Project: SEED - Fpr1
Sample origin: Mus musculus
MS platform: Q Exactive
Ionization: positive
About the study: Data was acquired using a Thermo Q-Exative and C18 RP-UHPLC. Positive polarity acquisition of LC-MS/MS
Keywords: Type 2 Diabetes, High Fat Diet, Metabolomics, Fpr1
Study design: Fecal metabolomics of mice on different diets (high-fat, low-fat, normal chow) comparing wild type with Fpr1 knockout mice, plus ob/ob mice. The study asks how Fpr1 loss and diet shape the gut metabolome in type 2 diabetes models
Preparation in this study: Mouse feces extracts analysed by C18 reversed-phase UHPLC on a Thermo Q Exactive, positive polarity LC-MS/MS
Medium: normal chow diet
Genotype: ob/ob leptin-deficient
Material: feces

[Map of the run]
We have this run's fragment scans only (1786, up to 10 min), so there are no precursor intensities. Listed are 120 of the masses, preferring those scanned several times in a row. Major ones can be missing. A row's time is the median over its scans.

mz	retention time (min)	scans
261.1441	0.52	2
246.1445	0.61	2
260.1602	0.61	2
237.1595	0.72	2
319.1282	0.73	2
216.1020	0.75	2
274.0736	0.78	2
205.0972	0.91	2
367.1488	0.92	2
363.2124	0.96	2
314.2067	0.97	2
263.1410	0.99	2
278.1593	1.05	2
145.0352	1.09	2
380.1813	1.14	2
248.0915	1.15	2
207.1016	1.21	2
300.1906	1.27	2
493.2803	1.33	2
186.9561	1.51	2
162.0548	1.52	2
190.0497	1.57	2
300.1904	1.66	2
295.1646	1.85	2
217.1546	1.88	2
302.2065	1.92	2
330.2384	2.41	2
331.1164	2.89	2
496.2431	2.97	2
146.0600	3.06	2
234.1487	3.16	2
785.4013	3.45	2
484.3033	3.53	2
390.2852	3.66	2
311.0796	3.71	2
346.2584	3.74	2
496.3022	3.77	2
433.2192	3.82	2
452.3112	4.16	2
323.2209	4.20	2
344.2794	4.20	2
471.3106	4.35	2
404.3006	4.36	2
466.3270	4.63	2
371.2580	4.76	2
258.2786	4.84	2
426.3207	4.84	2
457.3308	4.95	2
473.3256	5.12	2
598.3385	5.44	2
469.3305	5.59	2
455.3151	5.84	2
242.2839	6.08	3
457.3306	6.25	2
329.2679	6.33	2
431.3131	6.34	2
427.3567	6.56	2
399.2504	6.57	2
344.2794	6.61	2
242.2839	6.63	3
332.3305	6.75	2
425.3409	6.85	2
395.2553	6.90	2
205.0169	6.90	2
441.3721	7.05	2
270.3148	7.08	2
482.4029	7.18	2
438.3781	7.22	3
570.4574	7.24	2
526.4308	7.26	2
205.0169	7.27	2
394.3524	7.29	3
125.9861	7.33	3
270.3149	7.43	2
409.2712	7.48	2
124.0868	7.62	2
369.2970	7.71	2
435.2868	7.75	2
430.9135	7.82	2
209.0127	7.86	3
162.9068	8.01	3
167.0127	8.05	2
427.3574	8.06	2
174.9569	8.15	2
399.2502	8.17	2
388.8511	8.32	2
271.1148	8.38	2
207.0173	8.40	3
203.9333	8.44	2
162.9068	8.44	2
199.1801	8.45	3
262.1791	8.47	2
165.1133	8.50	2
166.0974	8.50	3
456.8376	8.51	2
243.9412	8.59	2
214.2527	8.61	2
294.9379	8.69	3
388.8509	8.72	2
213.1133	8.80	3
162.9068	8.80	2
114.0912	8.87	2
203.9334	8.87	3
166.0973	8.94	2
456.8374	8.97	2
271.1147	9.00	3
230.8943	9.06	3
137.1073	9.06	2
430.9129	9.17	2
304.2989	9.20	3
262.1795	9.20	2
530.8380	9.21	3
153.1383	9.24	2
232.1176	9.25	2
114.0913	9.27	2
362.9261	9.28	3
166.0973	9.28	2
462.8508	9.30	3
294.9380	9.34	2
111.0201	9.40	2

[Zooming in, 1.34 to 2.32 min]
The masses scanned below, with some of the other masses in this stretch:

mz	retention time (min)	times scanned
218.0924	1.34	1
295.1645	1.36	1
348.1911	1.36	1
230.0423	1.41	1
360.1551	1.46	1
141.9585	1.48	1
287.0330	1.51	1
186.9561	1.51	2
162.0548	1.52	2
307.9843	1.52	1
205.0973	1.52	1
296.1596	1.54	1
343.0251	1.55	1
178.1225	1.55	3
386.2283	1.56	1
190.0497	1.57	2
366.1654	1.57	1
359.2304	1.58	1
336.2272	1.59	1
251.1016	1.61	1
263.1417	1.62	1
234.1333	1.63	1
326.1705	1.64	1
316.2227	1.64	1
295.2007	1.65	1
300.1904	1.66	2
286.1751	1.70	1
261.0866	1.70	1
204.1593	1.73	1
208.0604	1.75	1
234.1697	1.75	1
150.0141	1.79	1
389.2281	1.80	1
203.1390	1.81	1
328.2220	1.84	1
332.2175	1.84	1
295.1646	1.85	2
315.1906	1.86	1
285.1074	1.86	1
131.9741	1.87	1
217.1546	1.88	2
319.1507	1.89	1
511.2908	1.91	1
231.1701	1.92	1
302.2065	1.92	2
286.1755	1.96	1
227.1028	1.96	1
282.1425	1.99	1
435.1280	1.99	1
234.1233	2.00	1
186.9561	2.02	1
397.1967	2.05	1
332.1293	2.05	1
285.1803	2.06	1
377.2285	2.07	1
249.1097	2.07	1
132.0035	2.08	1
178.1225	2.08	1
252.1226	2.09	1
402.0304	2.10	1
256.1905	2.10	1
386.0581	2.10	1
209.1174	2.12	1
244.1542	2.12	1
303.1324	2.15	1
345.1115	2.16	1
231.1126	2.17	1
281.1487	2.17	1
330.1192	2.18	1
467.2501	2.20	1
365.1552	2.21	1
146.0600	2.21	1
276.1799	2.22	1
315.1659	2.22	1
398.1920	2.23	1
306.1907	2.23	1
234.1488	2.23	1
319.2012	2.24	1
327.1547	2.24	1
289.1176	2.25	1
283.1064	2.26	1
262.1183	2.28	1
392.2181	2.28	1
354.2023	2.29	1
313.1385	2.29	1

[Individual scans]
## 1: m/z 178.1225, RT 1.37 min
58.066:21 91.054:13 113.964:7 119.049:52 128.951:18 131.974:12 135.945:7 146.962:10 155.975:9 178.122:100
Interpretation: Composition C11H16NO+; not identified further.
Fragment ions:
- m/z 58.066 C3H8N+
- m/z 91.054 C7H7+ (C4H9NO lost)
- m/z 119.049 C8H7O+ (C3H9N lost)
- m/z 178.122 precursor
Possible structures for C11H16NO [M]+ (probability):
- (2-formylphenyl)methyl-trimethylazanium, C[N+](C)(C)Cc1ccccc1C=O: 28%
- trimethyl(phenacyl)azanium, C[N+](C)(C)CC(=O)c1ccccc1: 17%
- (3-formylphenyl)methyl-trimethylazanium, C[N+](C)(C)Cc1cccc(C=O)c1: 11%
- (4-formylphenyl)methyl-trimethylazanium, C[N+](C)(C)Cc1ccc(C=O)cc1: 7%
- something else: 37%

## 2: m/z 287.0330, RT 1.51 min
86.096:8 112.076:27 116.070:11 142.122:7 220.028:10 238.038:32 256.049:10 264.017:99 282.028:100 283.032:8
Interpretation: Fragments with one fitting formula: 112.076 C6H10NO+, 86.096 C5H12N+.

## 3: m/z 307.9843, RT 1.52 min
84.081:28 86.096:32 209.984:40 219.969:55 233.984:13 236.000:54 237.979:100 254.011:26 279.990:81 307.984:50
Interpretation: Probably not a sample metabolite as such: iron adduct ion, FeC11H10NO6+.

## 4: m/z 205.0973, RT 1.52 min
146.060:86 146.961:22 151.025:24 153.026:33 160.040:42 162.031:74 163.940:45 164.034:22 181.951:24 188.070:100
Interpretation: Tentatively Tryptophan, NC(Cc1c[nH]c2ccccc12)C(=O)O (C11H12N2O2, [M+H]+). Much of the strong signal is not assigned to this ion.

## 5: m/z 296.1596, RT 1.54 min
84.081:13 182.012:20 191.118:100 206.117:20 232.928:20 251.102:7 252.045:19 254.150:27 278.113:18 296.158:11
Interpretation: Mass differences fit C2H2O to 254.150. Fragments with one fitting formula: 84.081 C5H10N+.

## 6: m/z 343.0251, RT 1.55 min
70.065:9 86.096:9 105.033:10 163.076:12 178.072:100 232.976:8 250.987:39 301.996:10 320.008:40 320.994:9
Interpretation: Fragments with one fitting formula: 86.096 C5H12N+, 70.065 C4H8N+.

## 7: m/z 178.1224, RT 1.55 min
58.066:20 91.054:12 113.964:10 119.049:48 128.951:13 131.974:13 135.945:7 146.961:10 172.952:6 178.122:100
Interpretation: Composition C11H16NO+; not identified further.
Fragment ions:
- m/z 58.066 C3H8N+
- m/z 91.054 C7H7+ (C4H9NO lost)
- m/z 119.049 C8H7O+ (C3H9N lost)
- m/z 178.122 precursor

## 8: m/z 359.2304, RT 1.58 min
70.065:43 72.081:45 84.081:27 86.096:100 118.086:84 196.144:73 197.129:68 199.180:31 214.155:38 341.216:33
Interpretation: C16H31N4O5+; most likely C16H30N4O5 as [M+H]+. No structure assigned.
Fragment ions:
- m/z 70.065 C4H8N+
- m/z 72.081 C4H10N+
- m/z 84.081 C5H10N+
- m/z 86.096 C5H12N+
- m/z 118.086 C5H12NO2+
- m/z 196.144 C10H18N3O+
- m/z 197.129 C10H17N2O2+
- m/z 199.180 C11H23N2O+
- m/z 214.155 C10H20N3O2+
Possible structures for C16H30N4O5 [M+H]+ (probability):
- Gln-Leu-Val, CC(C)CC(NC(=O)C(N)CCC(N)=O)C(=O)NC(C(=O)O)C(C)C: 12%
- Gln-Ile-Val, CCC(C)C(NC(=O)C(N)CCC(N)=O)C(=O)NC(C(=O)O)C(C)C: 8%
- something else: 80%

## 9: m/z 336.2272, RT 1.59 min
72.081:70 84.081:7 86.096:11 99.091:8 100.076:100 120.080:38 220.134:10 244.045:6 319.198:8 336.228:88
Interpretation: C18H30N3O3+; most likely C18H29N3O3 as [M+H]+. No structure assigned.
Fragment ions:
- m/z 72.081 C4H10N+
- m/z 84.081 C5H10N+
- m/z 86.096 C5H12N+
- m/z 99.091 C5H11N2+
- m/z 100.076 C5H10NO+
- m/z 120.080 C8H10N+
- m/z 220.134 C13H18NO2+
- m/z 336.228 precursor

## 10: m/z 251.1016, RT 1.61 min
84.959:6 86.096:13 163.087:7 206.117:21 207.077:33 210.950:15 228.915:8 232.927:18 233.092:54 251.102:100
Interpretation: Composition C12H15N2O4+; not identified further. A better scan would help confirm this.
Fragment ions:
- m/z 163.087 C9H11N2O+ (C3H4O3 lost)
- m/z 207.077 C10H11N2O3+ (C2H4O lost)
- m/z 233.092 C12H13N2O3+ (H2O lost)
- m/z 251.102 precursor

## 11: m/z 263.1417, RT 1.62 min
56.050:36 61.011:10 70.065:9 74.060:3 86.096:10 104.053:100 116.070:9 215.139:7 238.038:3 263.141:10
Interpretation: C11H23N2O3S+; most likely C11H22N2O3S as [M+H]+. No structure assigned. Class: Carboxylic acids and derivatives.
Fragment ions:
- m/z 56.050 C3H6N+
- m/z 61.011 C2H5S+
- m/z 70.065 C4H8N+
- m/z 86.096 C5H12N+
- m/z 104.053 C4H10NS+
- m/z 116.070 C5H10NO2+
- m/z 215.139 C10H19N2O3+ (CH4S lost)
- m/z 263.141 precursor

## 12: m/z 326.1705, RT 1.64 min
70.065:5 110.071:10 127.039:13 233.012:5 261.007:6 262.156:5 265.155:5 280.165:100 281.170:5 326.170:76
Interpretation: C15H24N3O5+; most likely C15H23N3O5 as [M+H]+. No structure assigned.
Fragment ions:
- m/z 70.065 C4H8N+
- m/z 110.071 C5H8N3+
- m/z 127.039 C6H7O3+
- m/z 262.156 C14H20N3O2+ (CH2O2 + H2O lost)
- m/z 265.155 C14H21N2O3+ (CH3NO2 lost)
- m/z 280.165 C14H22N3O3+ (CH2O2 lost)
- m/z 326.170 precursor
Possible structures for C15H23N3O5 [M+H]+ (probability):
- O=C(O)CCCCCCCC(=O)NC(Cc1cnc[nH]1)C(=O)O (in silico): 13%
- something else: 87%

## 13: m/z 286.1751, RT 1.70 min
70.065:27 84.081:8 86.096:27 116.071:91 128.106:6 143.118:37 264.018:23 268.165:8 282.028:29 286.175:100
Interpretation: C13H24N3O4+; most likely C13H23N3O4 as [M+H]+. No structure assigned.
Fragment ions:
- m/z 70.065 C4H8N+
- m/z 84.081 C5H10N+
- m/z 86.096 C5H12N+
- m/z 116.071 C5H10NO2+
- m/z 128.106 C7H14NO+
- m/z 143.118 C7H15N2O+
- m/z 268.165 C13H22N3O3+ (H2O lost)
- m/z 286.175 precursor
Possible structures for C13H23N3O4 [M+H]+ (probability):
- Gly-Ile-Pro, CCC(C)C(NC(=O)CN)C(=O)N1CCCC1C(=O)O: 46%
- Gly-Leu-Pro, CC(C)CC(NC(=O)CN)C(=O)N1CCCC1C(=O)O: 4%
- something else: 50%

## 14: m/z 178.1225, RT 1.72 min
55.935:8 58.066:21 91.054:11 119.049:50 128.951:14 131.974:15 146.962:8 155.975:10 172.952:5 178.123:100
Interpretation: Composition C11H16NO+; not identified further.
Fragment ions:
- m/z 58.066 C3H8N+
- m/z 91.054 C7H7+ (C4H9NO lost)
- m/z 119.049 C8H7O+ (C3H9N lost)
- m/z 178.123 precursor

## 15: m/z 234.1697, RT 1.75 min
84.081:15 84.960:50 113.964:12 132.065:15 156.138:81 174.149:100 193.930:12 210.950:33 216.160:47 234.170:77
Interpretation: C11H24NO4+; most likely C11H23NO4 as [M+H]+. No structure assigned.
Fragment ions:
- m/z 84.081 C5H10N+
- m/z 132.065 C5H10NO3+
- m/z 156.138 C9H18NO+ (C2H6O3 lost)
- m/z 174.149 C9H20NO2+ (C2H4O2 lost)
- m/z 216.160 C11H22NO3+ (H2O lost)
- m/z 234.170 precursor

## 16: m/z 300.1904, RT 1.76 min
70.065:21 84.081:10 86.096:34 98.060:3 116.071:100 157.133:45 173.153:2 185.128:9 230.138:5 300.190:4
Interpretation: C14H26N3O4+; most likely C14H25N3O4 as [M+H]+. No structure assigned.
Fragment ions:
- m/z 70.065 C4H8N+
- m/z 84.081 C5H10N+
- m/z 86.096 C5H12N+
- m/z 116.071 C5H10NO2+
- m/z 157.133 C8H17N2O+
- m/z 185.128 C9H17N2O2+
- m/z 230.138 C11H20NO4+ (C3H6N2 lost)
- m/z 300.190 precursor
Possible structures for C14H25N3O4 [M+H]+ (probability):
- Ala-Ile-Pro, CCC(C)C(NC(=O)C(C)N)C(=O)N1CCCC1C(=O)O: 11%
- Ala-Leu-Pro, CC(C)CC(NC(=O)C(C)N)C(=O)N1CCCC1C(=O)O: 9%
- something else: 80%

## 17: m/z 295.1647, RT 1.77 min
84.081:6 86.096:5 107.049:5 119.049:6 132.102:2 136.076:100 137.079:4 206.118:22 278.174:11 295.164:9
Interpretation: Tentative: H-Tyr-Ile-OH (C15H22N2O4, [M+H]+), C(=O)(NC(C(=O)O)C(C)CC)C(N)Cc1ccc(O)cc1, or a close isomer. Alternative with the same formula: H-Tyr-Leu-OH (CC(C)CC(NC(=O)C(N)Cc1ccc(O)cc1)C(=O)O).
Fragment ions:
- m/z 86.096 C5H12N+
- m/z 119.049 C8H7O+
- m/z 132.102 C6H14NO2+
- m/z 136.076 C8H10NO+
- m/z 295.164 precursor

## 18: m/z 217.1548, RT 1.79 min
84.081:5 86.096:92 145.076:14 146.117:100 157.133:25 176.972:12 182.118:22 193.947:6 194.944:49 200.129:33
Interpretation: C10H21N2O3+; most likely C10H20N2O3 as [M+H]+. No structure assigned.
Fragment ions:
- m/z 84.081 C5H10N+
- m/z 86.096 C5H12N+
- m/z 146.117 C7H16NO2+ (C3H5NO lost)
- m/z 157.133 C8H17N2O+ (C2H4O2 lost)
- m/z 182.118 C10H16NO2+ (H2O + NH3 lost)
- m/z 200.129 C10H18NO3+ (NH3 lost)

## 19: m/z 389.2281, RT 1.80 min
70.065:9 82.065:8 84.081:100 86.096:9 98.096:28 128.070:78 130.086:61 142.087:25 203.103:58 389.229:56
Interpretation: C18H33N2O7+; most likely C18H32N2O7 as [M+H]+. No structure assigned.
Fragment ions:
- m/z 70.065 C4H8N+
- m/z 82.065 C5H8N+
- m/z 84.081 C5H10N+
- m/z 86.096 C5H12N+
- m/z 98.096 C6H12N+
- m/z 128.070 C6H10NO2+
- m/z 130.086 C6H12NO2+
- m/z 142.087 C7H12NO2+
- m/z 203.103 C8H15N2O4+
- m/z 389.229 precursor

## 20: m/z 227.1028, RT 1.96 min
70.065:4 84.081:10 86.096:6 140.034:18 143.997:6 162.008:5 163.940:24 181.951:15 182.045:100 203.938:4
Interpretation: Best ion formula, uncertain: C10H15N2O4+.
Fragment ions:
- m/z 70.065 C4H8N+
- m/z 84.081 C5H10N+
- m/z 86.096 C5H12N+
- m/z 140.034 C6H6NO3+ (C4H9NO lost)
- m/z 182.045 C8H8NO4+ (C2H7N lost)

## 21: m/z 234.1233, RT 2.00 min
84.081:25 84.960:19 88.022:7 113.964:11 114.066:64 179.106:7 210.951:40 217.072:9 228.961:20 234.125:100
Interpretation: Fragments with one fitting formula: 114.066 C4H8N3O+, 84.081 C5H10N+.

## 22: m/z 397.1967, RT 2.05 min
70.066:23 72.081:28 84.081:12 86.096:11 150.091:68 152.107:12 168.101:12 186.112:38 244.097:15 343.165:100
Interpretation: C19H29N2O7+; most likely C19H28N2O7 as [M+H]+. No structure assigned.
Fragment ions:
- m/z 70.066 C4H8N+
- m/z 72.081 C4H10N+
- m/z 84.081 C5H10N+
- m/z 86.096 C5H12N+
- m/z 150.091 C9H12NO+
- m/z 152.107 C9H14NO+
- m/z 168.101 C9H14NO2+
- m/z 186.112 C9H16NO3+
- m/z 343.165 C19H23N2O4+ (3 H2O lost)

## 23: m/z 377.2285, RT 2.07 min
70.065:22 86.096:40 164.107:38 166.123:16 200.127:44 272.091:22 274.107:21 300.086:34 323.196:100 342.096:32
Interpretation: C17H33N2O7+; most likely C17H32N2O7 as [M+H]+. No structure assigned.
Fragment ions:
- m/z 70.065 C4H8N+
- m/z 86.096 C5H12N+
- m/z 164.107 C10H14NO+
- m/z 166.123 C10H16NO+
- m/z 200.127 C10H18NO3+
- m/z 323.196 C17H27N2O4+ (3 H2O lost)

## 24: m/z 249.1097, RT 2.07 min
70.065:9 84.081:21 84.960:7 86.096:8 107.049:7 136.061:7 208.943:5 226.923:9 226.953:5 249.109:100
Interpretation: Fragments with one fitting formula: 107.049 C7H7O+, 86.096 C5H12N+, 84.081 C5H10N+, 70.065 C4H8N+.

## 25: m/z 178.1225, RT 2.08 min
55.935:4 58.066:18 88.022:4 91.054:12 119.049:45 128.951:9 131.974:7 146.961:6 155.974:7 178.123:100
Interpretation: Composition C11H16NO+; not identified further.
Fragment ions:
- m/z 58.066 C3H8N+
- m/z 91.054 C7H7+ (C4H9NO lost)
- m/z 119.049 C8H7O+ (C3H9N lost)
- m/z 178.123 precursor
Possible structures for C11H16NO [M]+ (probability):
- (2-formylphenyl)methyl-trimethylazanium, C[N+](C)(C)Cc1ccccc1C=O: 28%
- trimethyl(phenacyl)azanium, C[N+](C)(C)CC(=O)c1ccccc1: 17%
- (3-formylphenyl)methyl-trimethylazanium, C[N+](C)(C)Cc1cccc(C=O)c1: 11%
- (4-formylphenyl)methyl-trimethylazanium, C[N+](C)(C)Cc1ccc(C=O)cc1: 7%
- something else: 37%

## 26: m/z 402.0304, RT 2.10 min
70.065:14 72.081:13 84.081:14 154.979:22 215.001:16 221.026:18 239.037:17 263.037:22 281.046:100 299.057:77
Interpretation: Fragments with one fitting formula: 84.081 C5H10N+, 72.081 C4H10N+, 70.065 C4H8N+. Formula candidates: C18H13ClN3O4S+, score 0.11.

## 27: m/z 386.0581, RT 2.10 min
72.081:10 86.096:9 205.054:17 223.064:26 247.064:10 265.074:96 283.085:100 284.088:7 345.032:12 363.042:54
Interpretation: Fragments with one fitting formula: 86.096 C5H12N+, 72.081 C4H10N+.

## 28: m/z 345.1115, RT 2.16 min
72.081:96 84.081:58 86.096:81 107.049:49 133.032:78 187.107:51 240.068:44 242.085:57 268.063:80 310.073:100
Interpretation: Best ion formula, uncertain: C14H21N2O6S+.
Fragment ions:
- m/z 72.081 C4H10N+
- m/z 84.081 C5H10N+
- m/z 86.096 C5H12N+
- m/z 107.049 C7H7O+
- m/z 133.032 C5H9O2S+
- m/z 187.107 C8H15N2O3+
- m/z 240.068 C11H14NO3S+
- m/z 242.085 C11H16NO3S+
- m/z 268.063 C12H14NO4S+ (C2H7NO2 lost)
- m/z 310.073 C14H16NO5S+ (H2O + NH3 lost)

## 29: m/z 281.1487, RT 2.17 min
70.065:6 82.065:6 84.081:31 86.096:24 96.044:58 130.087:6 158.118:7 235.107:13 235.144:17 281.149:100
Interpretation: [M+H]+ of C14H20N2O4; a weak lead is 3-methyl-2-(2-pyridin-3-yloxypropanoylamino)pentanoic acid, CCC(C)C(NC(=O)C(C)Oc1cccnc1)C(=O)O or something close to it.
Fragment ions:
- m/z 70.065 C4H8N+
- m/z 82.065 C5H8N+
- m/z 84.081 C5H10N+
- m/z 86.096 C5H12N+
- m/z 96.044 C5H6NO+
- m/z 130.087 C6H12NO2+
- m/z 158.118 C8H16NO2+
- m/z 235.107 C12H15N2O3+ (C2H6O lost)
- m/z 235.144 C13H19N2O2+ (CH2O2 lost)
- m/z 281.149 precursor

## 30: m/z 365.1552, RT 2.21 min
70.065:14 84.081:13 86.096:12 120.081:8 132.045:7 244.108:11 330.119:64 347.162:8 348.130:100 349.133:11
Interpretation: Mass differences fit H2O + NH3 to 330.119. Fragments with one fitting formula: 120.081 C8H10N+, 86.096 C5H12N+, 84.081 C5H10N+, 70.065 C4H8N+.

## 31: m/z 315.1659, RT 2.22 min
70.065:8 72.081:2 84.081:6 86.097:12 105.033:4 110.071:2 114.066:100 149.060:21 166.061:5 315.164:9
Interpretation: C13H23N4O5+; most likely C13H22N4O5 as [M+H]+. No structure assigned.
Fragment ions:
- m/z 70.065 C4H8N+
- m/z 84.081 C5H10N+
- m/z 86.097 C5H12N+
- m/z 114.066 C4H8N3O+
- m/z 149.060 C9H9O2+
- m/z 166.061 C7H8N3O2+
- m/z 315.164 precursor

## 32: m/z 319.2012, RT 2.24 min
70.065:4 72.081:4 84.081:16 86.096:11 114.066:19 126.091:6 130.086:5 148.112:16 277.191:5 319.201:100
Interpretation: Best ion formula, uncertain: C18H27N2O3+.
Fragment ions:
- m/z 70.065 C4H8N+
- m/z 72.081 C4H10N+
- m/z 84.081 C5H10N+
- m/z 86.096 C5H12N+
- m/z 126.091 C7H12NO+
- m/z 130.086 C6H12NO2+
- m/z 148.112 C10H14N+
- m/z 277.191 C16H25N2O2+ (C2H2O lost)
- m/z 319.201 precursor

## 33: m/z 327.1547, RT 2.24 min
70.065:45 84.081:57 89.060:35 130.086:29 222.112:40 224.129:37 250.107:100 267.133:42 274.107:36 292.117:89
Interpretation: Best ion formula, uncertain: C15H23N2O6+. Another ion of the same compound would help confirm this.
Fragment ions:
- m/z 70.065 C4H8N+
- m/z 84.081 C5H10N+
- m/z 89.060 C4H9O2+
- m/z 130.086 C6H12NO2+
- m/z 222.112 C12H16NO3+
- m/z 224.129 C12H18NO3+
- m/z 250.107 C13H16NO4+ (C2H7NO2 lost)
- m/z 267.133 C13H19N2O4+ (C2H4O2 lost)
- m/z 274.107 C15H16NO4+ (2 H2O + NH3 lost)
- m/z 292.117 C15H18NO5+ (H2O + NH3 lost)

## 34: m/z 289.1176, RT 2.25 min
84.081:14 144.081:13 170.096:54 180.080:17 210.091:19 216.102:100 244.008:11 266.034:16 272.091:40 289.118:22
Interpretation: Tentatively O=C(O)CCC1NC(C(=O)O)Cc2c1[nH]c1ccccc21 (C15H16N2O4, [M+H]+).
Fragment ions:
- m/z 84.081 C5H10N+
- m/z 144.081 C10H10N+
- m/z 170.096 C12H12N+
- m/z 180.080 C13H10N+
- m/z 210.091 C14H12NO+ (CH5NO3 lost)
- m/z 216.102 C13H14NO2+ (C2H3NO2 lost)
- m/z 272.091 C15H14NO4+ (NH3 lost)
- m/z 289.118 precursor
Possible structures for C15H16N2O4 [M+H]+ (probability):
- O=C(O)CCC1NC(C(=O)O)Cc2c1[nH]c1ccccc21: 56%
- O=C(O)CCC1(C(=O)O)NCCc2c1[nH]c1ccccc21: 4%
- something else: 40%

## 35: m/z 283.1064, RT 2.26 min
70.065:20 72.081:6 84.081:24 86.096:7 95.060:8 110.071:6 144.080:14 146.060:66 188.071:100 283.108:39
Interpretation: Best ion formula, uncertain: C16H15N2O3+. A better scan would help confirm this.
Fragment ions:
- m/z 70.065 C4H8N+
- m/z 95.060 C5H7N2+
- m/z 144.080 C10H10N+
- m/z 146.060 C9H8NO+
- m/z 188.071 C11H10NO2+ (C5H5NO lost)
- m/z 283.108 precursor
Possible structures for C16H15N2O3 [M]+ (probability):
- O=C(O)C(Cc1c[nH]c2ccccc12)[n+]1cccc(O)c1 (in silico): 18%
- something else: 82%

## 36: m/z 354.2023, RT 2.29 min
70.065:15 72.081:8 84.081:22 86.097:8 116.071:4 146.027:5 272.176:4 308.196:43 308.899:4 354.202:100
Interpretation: Formula candidates: C17H28N3O5+, score 0.89. Top candidate: [M+H]+ of C17H27N3O5. Assuming C17H28N3O5+: peaks explained: 308.196 C16H26N3O3+, 272.176 C16H22N3O+, 116.071 C5H10NO2+, 86.097 C5H12N+, 84.081 C5H10N+, 72.081 C4H10N+, 70.065 C4H8N+.

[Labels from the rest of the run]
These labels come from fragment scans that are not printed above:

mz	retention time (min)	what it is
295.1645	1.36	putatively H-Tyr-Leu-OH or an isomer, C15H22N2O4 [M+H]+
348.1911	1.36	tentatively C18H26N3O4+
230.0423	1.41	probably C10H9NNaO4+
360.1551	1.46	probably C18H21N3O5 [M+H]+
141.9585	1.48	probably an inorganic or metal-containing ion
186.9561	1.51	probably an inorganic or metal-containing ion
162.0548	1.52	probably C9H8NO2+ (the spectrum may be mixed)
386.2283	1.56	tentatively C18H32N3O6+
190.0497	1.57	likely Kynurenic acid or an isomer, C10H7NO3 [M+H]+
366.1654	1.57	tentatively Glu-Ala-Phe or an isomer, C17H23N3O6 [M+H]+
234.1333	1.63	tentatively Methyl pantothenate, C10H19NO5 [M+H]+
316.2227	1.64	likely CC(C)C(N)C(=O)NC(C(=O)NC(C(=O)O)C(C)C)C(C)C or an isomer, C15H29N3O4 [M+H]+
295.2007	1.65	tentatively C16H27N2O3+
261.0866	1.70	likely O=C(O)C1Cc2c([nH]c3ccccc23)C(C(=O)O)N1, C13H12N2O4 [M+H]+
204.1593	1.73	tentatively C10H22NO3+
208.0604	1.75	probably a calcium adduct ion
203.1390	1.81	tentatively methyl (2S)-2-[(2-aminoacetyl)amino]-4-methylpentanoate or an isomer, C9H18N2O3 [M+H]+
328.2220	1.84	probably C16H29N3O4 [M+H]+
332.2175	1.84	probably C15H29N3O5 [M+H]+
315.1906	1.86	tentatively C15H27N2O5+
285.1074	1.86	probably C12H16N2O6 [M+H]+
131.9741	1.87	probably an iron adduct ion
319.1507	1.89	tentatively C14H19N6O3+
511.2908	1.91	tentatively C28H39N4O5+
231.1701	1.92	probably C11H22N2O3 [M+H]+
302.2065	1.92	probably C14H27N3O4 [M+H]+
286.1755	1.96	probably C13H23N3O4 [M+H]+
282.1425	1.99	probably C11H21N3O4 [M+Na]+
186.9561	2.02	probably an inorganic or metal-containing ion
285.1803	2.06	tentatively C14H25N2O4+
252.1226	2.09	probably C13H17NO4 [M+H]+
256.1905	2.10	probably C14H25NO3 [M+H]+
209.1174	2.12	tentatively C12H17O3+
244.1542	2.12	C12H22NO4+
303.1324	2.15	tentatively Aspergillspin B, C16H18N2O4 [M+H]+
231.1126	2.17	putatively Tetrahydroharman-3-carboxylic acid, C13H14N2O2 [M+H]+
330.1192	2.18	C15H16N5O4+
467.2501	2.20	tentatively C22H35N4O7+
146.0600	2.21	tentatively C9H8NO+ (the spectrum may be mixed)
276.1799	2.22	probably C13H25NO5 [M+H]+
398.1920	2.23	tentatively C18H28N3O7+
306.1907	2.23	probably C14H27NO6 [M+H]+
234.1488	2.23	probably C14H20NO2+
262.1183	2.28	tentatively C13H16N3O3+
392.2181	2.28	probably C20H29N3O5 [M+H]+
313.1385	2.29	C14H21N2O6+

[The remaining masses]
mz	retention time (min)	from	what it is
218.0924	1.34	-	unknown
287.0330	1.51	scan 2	unknown
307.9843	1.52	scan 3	probably an iron adduct ion
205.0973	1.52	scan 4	tentatively Tryptophan, C11H12N2O2 [M+H]+ (the spectrum may be mixed)
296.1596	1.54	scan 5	unknown
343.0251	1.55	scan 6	unknown
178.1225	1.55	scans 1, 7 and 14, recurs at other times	C11H16NO+ (perhaps background, or a peak's tail)
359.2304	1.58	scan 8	probably C16H30N4O5 [M+H]+
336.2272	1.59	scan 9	probably C18H29N3O3 [M+H]+
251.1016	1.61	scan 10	probably C12H15N2O4+
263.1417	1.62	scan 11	probably C11H22N2O3S [M+H]+
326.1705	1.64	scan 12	probably C15H23N3O5 [M+H]+
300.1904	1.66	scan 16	probably C14H25N3O4 [M+H]+
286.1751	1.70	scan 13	probably C13H23N3O4 [M+H]+
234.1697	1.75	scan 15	probably C11H23NO4 [M+H]+
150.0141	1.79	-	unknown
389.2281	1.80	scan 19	probably C18H32N2O7 [M+H]+
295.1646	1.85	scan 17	tentatively H-Tyr-Ile-OH or an isomer, C15H22N2O4 [M+H]+
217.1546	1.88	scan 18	probably C10H20N2O3 [M+H]+
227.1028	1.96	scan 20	tentatively C10H15N2O4+
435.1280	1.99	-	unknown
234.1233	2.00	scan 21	unknown
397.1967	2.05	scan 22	probably C19H28N2O7 [M+H]+
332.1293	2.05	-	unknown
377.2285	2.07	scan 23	probably C17H32N2O7 [M+H]+
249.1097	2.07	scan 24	unknown
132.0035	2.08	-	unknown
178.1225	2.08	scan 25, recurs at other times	C11H16NO+ (perhaps background, or a peak's tail)
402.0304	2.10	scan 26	unknown
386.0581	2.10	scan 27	unknown
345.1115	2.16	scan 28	tentatively C14H21N2O6S+
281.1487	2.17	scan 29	tentatively 3-methyl-2-(2-pyridin-3-yloxypropanoylamino)pentanoic acid or an isomer, C14H20N2O4 [M+H]+
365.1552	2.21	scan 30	unknown
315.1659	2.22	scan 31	probably C13H22N4O5 [M+H]+
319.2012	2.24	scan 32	tentatively C18H27N2O3+
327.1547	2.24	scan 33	tentatively C15H23N2O6+
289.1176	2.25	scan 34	tentatively O=C(O)CCC1NC(C(=O)O)Cc2c1[nH]c1ccccc21, C15H16N2O4 [M+H]+
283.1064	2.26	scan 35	tentatively C16H15N2O3+
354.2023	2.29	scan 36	unknown